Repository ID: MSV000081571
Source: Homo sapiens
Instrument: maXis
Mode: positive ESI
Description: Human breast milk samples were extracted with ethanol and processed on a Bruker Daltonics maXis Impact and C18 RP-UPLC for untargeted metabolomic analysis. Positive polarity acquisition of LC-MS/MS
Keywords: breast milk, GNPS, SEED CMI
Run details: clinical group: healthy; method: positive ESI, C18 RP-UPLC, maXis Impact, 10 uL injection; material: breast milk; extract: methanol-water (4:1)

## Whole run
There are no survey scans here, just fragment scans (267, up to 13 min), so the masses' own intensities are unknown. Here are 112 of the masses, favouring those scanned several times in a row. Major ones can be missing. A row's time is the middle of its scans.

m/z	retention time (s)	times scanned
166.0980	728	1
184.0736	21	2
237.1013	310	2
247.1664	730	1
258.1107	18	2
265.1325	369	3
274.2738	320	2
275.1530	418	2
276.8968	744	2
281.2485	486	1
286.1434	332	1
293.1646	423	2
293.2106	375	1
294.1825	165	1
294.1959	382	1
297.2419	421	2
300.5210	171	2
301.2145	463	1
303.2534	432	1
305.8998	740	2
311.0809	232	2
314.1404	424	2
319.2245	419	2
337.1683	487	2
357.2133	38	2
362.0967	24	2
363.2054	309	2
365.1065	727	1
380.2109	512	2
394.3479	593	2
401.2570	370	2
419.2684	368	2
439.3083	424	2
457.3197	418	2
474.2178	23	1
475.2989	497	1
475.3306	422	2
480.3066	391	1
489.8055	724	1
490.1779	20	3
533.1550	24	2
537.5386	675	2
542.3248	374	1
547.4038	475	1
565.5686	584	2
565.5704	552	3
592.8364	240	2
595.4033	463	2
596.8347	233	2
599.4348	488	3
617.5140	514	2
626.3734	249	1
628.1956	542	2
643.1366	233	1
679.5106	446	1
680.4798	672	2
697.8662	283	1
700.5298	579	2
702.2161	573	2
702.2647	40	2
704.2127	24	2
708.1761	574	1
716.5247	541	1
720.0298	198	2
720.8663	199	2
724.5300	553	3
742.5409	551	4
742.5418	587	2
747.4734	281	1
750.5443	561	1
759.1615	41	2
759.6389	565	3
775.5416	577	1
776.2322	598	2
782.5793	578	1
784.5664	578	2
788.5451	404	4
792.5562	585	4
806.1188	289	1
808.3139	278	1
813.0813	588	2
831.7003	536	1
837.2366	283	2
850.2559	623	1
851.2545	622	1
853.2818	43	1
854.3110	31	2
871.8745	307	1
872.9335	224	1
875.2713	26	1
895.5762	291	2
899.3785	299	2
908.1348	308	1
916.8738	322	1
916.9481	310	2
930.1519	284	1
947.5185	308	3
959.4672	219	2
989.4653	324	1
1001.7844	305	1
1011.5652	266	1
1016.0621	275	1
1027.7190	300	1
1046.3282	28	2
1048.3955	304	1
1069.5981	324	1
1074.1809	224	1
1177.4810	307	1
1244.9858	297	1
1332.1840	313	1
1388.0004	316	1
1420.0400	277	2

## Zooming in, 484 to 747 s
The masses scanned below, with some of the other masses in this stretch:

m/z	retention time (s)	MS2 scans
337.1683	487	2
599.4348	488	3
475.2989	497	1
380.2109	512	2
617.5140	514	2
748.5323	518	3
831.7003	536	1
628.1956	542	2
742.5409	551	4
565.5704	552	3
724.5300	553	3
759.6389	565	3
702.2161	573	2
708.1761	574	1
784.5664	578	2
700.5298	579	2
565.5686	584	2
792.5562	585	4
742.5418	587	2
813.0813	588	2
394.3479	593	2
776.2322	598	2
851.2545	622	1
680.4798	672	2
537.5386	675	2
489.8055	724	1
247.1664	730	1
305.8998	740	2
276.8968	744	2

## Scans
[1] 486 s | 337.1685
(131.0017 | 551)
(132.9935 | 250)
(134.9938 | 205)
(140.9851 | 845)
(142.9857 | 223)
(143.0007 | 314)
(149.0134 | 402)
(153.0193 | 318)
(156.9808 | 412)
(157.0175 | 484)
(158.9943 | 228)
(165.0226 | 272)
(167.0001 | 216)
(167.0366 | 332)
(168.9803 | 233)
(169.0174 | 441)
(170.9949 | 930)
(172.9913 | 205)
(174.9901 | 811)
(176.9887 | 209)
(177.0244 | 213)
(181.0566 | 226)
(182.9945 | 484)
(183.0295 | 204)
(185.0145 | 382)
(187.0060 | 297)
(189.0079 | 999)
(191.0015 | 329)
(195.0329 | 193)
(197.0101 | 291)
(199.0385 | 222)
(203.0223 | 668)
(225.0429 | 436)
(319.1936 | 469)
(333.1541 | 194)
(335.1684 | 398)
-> Likely metal adduct ion. Estimated probability 0.71.

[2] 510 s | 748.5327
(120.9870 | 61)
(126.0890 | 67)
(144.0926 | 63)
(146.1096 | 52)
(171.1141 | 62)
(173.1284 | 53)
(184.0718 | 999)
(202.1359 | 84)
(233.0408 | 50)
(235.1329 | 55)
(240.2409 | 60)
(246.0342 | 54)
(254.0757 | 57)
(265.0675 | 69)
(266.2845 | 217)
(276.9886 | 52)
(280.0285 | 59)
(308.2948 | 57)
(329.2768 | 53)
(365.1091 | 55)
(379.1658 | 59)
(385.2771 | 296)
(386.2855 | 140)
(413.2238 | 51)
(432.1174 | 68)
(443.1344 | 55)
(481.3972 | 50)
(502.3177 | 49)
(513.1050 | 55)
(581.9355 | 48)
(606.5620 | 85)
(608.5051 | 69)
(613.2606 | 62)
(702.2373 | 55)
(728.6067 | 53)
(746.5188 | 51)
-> Formula candidates: C41H75NNaO9+ 0.20.

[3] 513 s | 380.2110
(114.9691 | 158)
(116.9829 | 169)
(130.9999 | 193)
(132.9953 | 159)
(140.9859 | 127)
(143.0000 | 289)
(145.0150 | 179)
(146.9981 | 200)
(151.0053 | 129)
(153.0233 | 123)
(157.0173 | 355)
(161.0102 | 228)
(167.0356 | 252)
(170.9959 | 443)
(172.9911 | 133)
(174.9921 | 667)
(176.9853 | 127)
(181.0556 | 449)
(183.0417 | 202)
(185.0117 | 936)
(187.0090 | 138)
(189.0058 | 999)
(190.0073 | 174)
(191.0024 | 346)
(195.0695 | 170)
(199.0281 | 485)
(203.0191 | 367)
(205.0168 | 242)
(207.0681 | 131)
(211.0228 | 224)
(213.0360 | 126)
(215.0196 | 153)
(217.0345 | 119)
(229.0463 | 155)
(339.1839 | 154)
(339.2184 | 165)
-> Likely metal adduct ion. Estimated probability 0.60.

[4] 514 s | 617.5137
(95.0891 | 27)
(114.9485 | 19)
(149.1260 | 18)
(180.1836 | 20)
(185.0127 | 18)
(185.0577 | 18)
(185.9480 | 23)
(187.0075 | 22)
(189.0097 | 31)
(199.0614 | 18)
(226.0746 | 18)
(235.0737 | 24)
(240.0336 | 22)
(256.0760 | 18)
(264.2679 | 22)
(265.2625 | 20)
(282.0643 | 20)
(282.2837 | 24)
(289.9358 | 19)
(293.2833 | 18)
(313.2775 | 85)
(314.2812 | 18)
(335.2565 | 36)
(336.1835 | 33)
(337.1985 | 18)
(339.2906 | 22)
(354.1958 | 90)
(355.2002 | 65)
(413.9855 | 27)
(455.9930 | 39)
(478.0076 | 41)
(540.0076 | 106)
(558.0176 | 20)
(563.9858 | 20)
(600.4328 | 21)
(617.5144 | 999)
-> Tentative composition C37H70NaO5+. A better scan would help confirm this.

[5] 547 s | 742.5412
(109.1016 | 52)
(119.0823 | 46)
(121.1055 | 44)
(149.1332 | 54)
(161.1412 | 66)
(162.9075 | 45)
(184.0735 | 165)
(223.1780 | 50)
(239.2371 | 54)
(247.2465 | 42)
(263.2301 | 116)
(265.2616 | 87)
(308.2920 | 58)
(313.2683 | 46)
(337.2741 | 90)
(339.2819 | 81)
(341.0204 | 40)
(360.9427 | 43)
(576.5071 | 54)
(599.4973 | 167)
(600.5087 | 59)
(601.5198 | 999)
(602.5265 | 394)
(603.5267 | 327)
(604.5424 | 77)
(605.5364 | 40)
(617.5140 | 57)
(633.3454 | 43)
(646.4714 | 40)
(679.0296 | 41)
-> The ion is C41H77NO8P+. Estimated probability 0.99. Class: Glycerophospholipids.
Peak assignments: 109.1016 C8H13+ | 149.1332 C11H17+ | 184.0735 C5H15NO4P+ | 239.2371 C16H31O+ | 337.2741 C21H37O3+ | 601.5198 C39H69O4+ | 602.5265 C35H73NO4P+ | 617.5140 C39H69O5+

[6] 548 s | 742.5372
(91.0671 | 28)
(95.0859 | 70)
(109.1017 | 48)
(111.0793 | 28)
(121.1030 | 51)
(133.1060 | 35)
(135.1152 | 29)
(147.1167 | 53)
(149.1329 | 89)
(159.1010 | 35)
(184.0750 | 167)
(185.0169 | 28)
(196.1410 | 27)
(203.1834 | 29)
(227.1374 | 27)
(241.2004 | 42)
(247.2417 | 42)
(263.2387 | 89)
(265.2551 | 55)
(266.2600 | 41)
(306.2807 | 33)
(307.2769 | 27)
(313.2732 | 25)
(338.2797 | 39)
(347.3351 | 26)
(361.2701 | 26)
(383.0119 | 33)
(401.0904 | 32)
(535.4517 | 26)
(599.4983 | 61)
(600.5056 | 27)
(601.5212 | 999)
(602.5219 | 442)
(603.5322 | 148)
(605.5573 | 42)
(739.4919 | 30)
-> The ion is C41H77NO8P+. Estimated probability 0.99. Class: Glycerophospholipids.
Peak assignments: 95.0859 C7H11+ | 109.1017 C8H13+ | 147.1167 C11H15+ | 149.1329 C11H17+ | 247.2417 C18H31+ | 263.2387 C18H31O+ | 601.5212 C39H69O4+

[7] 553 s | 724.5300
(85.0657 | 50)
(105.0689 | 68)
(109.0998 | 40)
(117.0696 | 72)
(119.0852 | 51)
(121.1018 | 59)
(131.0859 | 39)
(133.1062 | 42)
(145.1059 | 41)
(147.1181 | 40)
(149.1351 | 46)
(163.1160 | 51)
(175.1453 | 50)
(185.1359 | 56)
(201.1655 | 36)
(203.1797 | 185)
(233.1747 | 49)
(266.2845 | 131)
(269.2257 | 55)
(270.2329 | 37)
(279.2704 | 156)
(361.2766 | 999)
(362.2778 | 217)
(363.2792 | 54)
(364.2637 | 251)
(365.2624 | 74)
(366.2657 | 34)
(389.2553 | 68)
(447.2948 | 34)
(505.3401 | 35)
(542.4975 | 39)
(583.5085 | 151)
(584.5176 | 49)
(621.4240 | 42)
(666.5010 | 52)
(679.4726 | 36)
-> Tentatively the lipid PE O-36:5 (C41H74NO7P, [M+H]+). Estimated probability 0.52.
Peak assignments: 85.0657 C5H9O+ | 117.0696 C9H9+ | 119.0852 C9H11+ | 121.1018 C9H13+ | 147.1181 C11H15+ | 203.1797 C15H23+ | 233.1747 C12H25O4+ | 266.2845 C18H36N+ | 269.2257 C20H29+ | 279.2704 C19H35O+ | 583.5085 C39H67O3+ | 584.5176 C35H71NO3P+

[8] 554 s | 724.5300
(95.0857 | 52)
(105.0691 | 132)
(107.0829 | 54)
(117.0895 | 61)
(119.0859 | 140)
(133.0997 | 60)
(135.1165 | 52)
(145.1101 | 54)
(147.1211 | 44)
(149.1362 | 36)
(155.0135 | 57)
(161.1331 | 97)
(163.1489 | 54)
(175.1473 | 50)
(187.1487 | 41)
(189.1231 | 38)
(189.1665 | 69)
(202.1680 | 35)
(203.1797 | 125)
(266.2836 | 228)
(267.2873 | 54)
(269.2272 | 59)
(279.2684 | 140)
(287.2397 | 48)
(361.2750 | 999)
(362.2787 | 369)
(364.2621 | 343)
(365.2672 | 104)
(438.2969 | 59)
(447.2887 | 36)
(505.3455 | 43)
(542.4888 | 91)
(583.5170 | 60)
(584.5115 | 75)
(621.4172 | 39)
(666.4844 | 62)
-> Tentatively the lipid PE O-36:5 (C41H74NO7P, [M+H]+). Estimated probability 0.53.
Peak assignments: 95.0857 C7H11+ | 119.0859 C9H11+ | 135.1165 C10H15+ | 161.1331 C12H17+ | 163.1489 C12H19+ | 187.1487 C14H19+ | 203.1797 C15H23+ | 266.2836 C18H36N+ | 269.2272 C20H29+ | 279.2684 C19H35O+ | 361.2750 C23H37O3+ | 364.2621 C18H39NO4P+ | 438.2969 C21H45NO6P+ | 505.3455 C30H50O4P+ | 666.4844 C38H69NO6P+ loss of C3H6O

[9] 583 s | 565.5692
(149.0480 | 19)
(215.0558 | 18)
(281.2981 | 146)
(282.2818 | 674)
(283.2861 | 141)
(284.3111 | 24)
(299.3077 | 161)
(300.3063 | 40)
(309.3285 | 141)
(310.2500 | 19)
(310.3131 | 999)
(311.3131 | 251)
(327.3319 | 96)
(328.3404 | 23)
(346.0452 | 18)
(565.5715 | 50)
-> Tentative composition C36H73N2O2+. A better scan would help confirm this.

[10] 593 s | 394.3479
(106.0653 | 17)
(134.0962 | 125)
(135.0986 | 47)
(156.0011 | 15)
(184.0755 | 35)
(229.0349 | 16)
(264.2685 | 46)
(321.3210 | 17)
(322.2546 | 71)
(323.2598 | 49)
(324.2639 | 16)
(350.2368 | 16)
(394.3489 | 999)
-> Tentatively DODPA, CC(C)(C)CC(C)(C)c1ccc(Nc2ccc(C(C)(C)CC(C)(C)C)cc2)cc1 (C28H43N, [M+H]+). Estimated probability 0.64.
Ranked candidates for C28H43N [M+H]+: 0.64 DODPA, CC(C)(C)CC(C)(C)c1ccc(Nc2ccc(C(C)(C)CC(C)(C)C)cc2)cc1 | 0.15 CCCCCC(C)(C)c1ccc(Nc2ccc(C(C)(C)CCCCC)cc2)cc1 | 0.05 CCC(C)(C)C(C)(C)c1ccc(Nc2ccc(C(C)(C)C(C)(C)CC)cc2)cc1 | 0.04 CCCC(C)C(C)(C)c1ccc(Nc2ccc(C(C)(C)C(C)CCC)cc2)cc1 | 0.12 other
Peak assignments: 106.0653 C7H8N+ | 134.0962 C9H12N+ | 264.2685 C18H34N+ | 322.2546 C23H32N+ loss of C5H12 | 323.2598 C23H33N+• | 394.3489 precursor

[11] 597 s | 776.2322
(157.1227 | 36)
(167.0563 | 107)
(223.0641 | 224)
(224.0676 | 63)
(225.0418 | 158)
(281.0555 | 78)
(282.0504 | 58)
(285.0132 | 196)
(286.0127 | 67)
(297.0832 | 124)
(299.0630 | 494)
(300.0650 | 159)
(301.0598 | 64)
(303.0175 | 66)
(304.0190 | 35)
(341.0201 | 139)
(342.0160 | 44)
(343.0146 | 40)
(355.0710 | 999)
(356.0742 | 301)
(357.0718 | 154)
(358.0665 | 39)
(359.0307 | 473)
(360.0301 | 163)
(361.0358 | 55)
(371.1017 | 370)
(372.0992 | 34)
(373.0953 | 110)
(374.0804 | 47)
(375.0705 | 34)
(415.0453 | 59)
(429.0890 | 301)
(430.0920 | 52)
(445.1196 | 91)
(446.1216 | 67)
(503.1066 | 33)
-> Likely siloxane background ion. Estimated probability 0.95.

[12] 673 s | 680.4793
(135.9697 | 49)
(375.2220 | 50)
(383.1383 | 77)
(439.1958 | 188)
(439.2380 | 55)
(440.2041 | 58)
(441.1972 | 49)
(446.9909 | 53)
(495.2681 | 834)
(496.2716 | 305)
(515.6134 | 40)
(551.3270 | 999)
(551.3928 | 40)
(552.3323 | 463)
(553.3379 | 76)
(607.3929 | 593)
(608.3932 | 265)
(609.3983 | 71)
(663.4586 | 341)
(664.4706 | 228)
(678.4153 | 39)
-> Likely Tris(2,4-di-tert-butylphenyl)phosphate, CC(C)(C)c1ccc(OP(=O)(Oc2ccc(C(C)(C)C)cc2C(C)(C)C)Oc2ccc(C(C)(C)C)cc2C(C)(C)C)c(C(C)(C)C)c1 (C42H63O4P, [M+NH4]+). Estimated probability 0.78.
Ranked candidates for C42H63O4P [M+NH4]+: 0.78 Tris(2,4-di-tert-butylphenyl)phosphate, CC(C)(C)c1ccc(OP(=O)(Oc2ccc(C(C)(C)C)cc2C(C)(C)C)Oc2ccc(C(C)(C)C)cc2C(C)(C)C)c(C(C)(C)C)c1 | 0.22 other
Peak assignments: 495.2681 C30H40O4P+ | 551.3270 C34H48O4P+ | 607.3929 C38H56O4P+ loss of C4H11N | 663.4586 C42H64O4P+ loss of NH3

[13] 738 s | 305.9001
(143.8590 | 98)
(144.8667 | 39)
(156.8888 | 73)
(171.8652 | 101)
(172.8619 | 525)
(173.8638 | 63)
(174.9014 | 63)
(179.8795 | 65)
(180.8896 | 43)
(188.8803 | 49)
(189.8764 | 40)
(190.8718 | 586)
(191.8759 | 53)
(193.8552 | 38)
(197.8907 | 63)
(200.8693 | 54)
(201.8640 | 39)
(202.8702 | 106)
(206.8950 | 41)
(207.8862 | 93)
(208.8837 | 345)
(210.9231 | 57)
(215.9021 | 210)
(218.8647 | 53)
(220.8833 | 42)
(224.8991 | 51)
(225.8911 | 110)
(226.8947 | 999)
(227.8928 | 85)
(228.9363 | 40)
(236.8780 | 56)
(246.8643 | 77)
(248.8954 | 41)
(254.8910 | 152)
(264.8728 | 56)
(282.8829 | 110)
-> Likely inorganic or metal-containing ion. Estimated probability 0.80.

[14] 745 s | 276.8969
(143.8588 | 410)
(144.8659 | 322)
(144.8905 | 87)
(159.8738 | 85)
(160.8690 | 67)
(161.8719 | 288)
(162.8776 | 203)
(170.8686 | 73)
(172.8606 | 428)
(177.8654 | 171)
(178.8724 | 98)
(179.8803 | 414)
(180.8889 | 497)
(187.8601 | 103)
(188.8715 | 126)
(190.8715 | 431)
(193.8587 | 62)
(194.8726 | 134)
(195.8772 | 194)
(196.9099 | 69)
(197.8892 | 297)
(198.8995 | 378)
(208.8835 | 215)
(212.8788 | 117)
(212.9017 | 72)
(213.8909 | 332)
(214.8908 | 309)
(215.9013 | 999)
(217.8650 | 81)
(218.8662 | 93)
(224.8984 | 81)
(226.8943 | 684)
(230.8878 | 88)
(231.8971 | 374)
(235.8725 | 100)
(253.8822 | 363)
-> Likely inorganic or metal-containing ion. Estimated probability 0.80.

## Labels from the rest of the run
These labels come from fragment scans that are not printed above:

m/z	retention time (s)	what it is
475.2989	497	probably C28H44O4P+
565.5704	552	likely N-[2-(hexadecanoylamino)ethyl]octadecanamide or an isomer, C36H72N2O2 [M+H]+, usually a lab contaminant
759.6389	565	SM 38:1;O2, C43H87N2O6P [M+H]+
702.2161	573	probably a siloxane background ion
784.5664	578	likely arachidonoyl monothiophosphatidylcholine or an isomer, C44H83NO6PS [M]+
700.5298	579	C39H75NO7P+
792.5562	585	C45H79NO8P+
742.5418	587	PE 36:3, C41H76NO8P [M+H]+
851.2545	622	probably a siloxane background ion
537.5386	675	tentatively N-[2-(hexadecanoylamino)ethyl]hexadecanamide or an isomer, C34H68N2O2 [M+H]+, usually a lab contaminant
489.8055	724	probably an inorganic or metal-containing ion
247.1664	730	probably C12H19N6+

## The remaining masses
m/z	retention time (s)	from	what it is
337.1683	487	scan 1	probably a metal adduct ion
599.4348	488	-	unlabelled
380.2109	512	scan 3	probably a metal adduct ion
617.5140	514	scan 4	tentatively C37H70NaO5+
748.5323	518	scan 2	unlabelled
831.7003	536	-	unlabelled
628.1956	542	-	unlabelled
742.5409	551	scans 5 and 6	C41H77NO8P+
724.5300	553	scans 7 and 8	tentatively PE O-36:5, C41H74NO7P [M+H]+
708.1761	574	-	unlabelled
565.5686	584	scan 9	tentatively C36H73N2O2+
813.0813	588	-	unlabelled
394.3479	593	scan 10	tentatively DODPA, C28H43N [M+H]+, usually a lab contaminant
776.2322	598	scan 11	probably a siloxane background ion
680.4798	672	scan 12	likely Tris(2,4-di-tert-butylphenyl)phosphate, C42H63O4P [M+NH4]+, usually a lab contaminant
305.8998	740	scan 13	probably an inorganic or metal-containing ion
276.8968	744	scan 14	probably an inorganic or metal-containing ion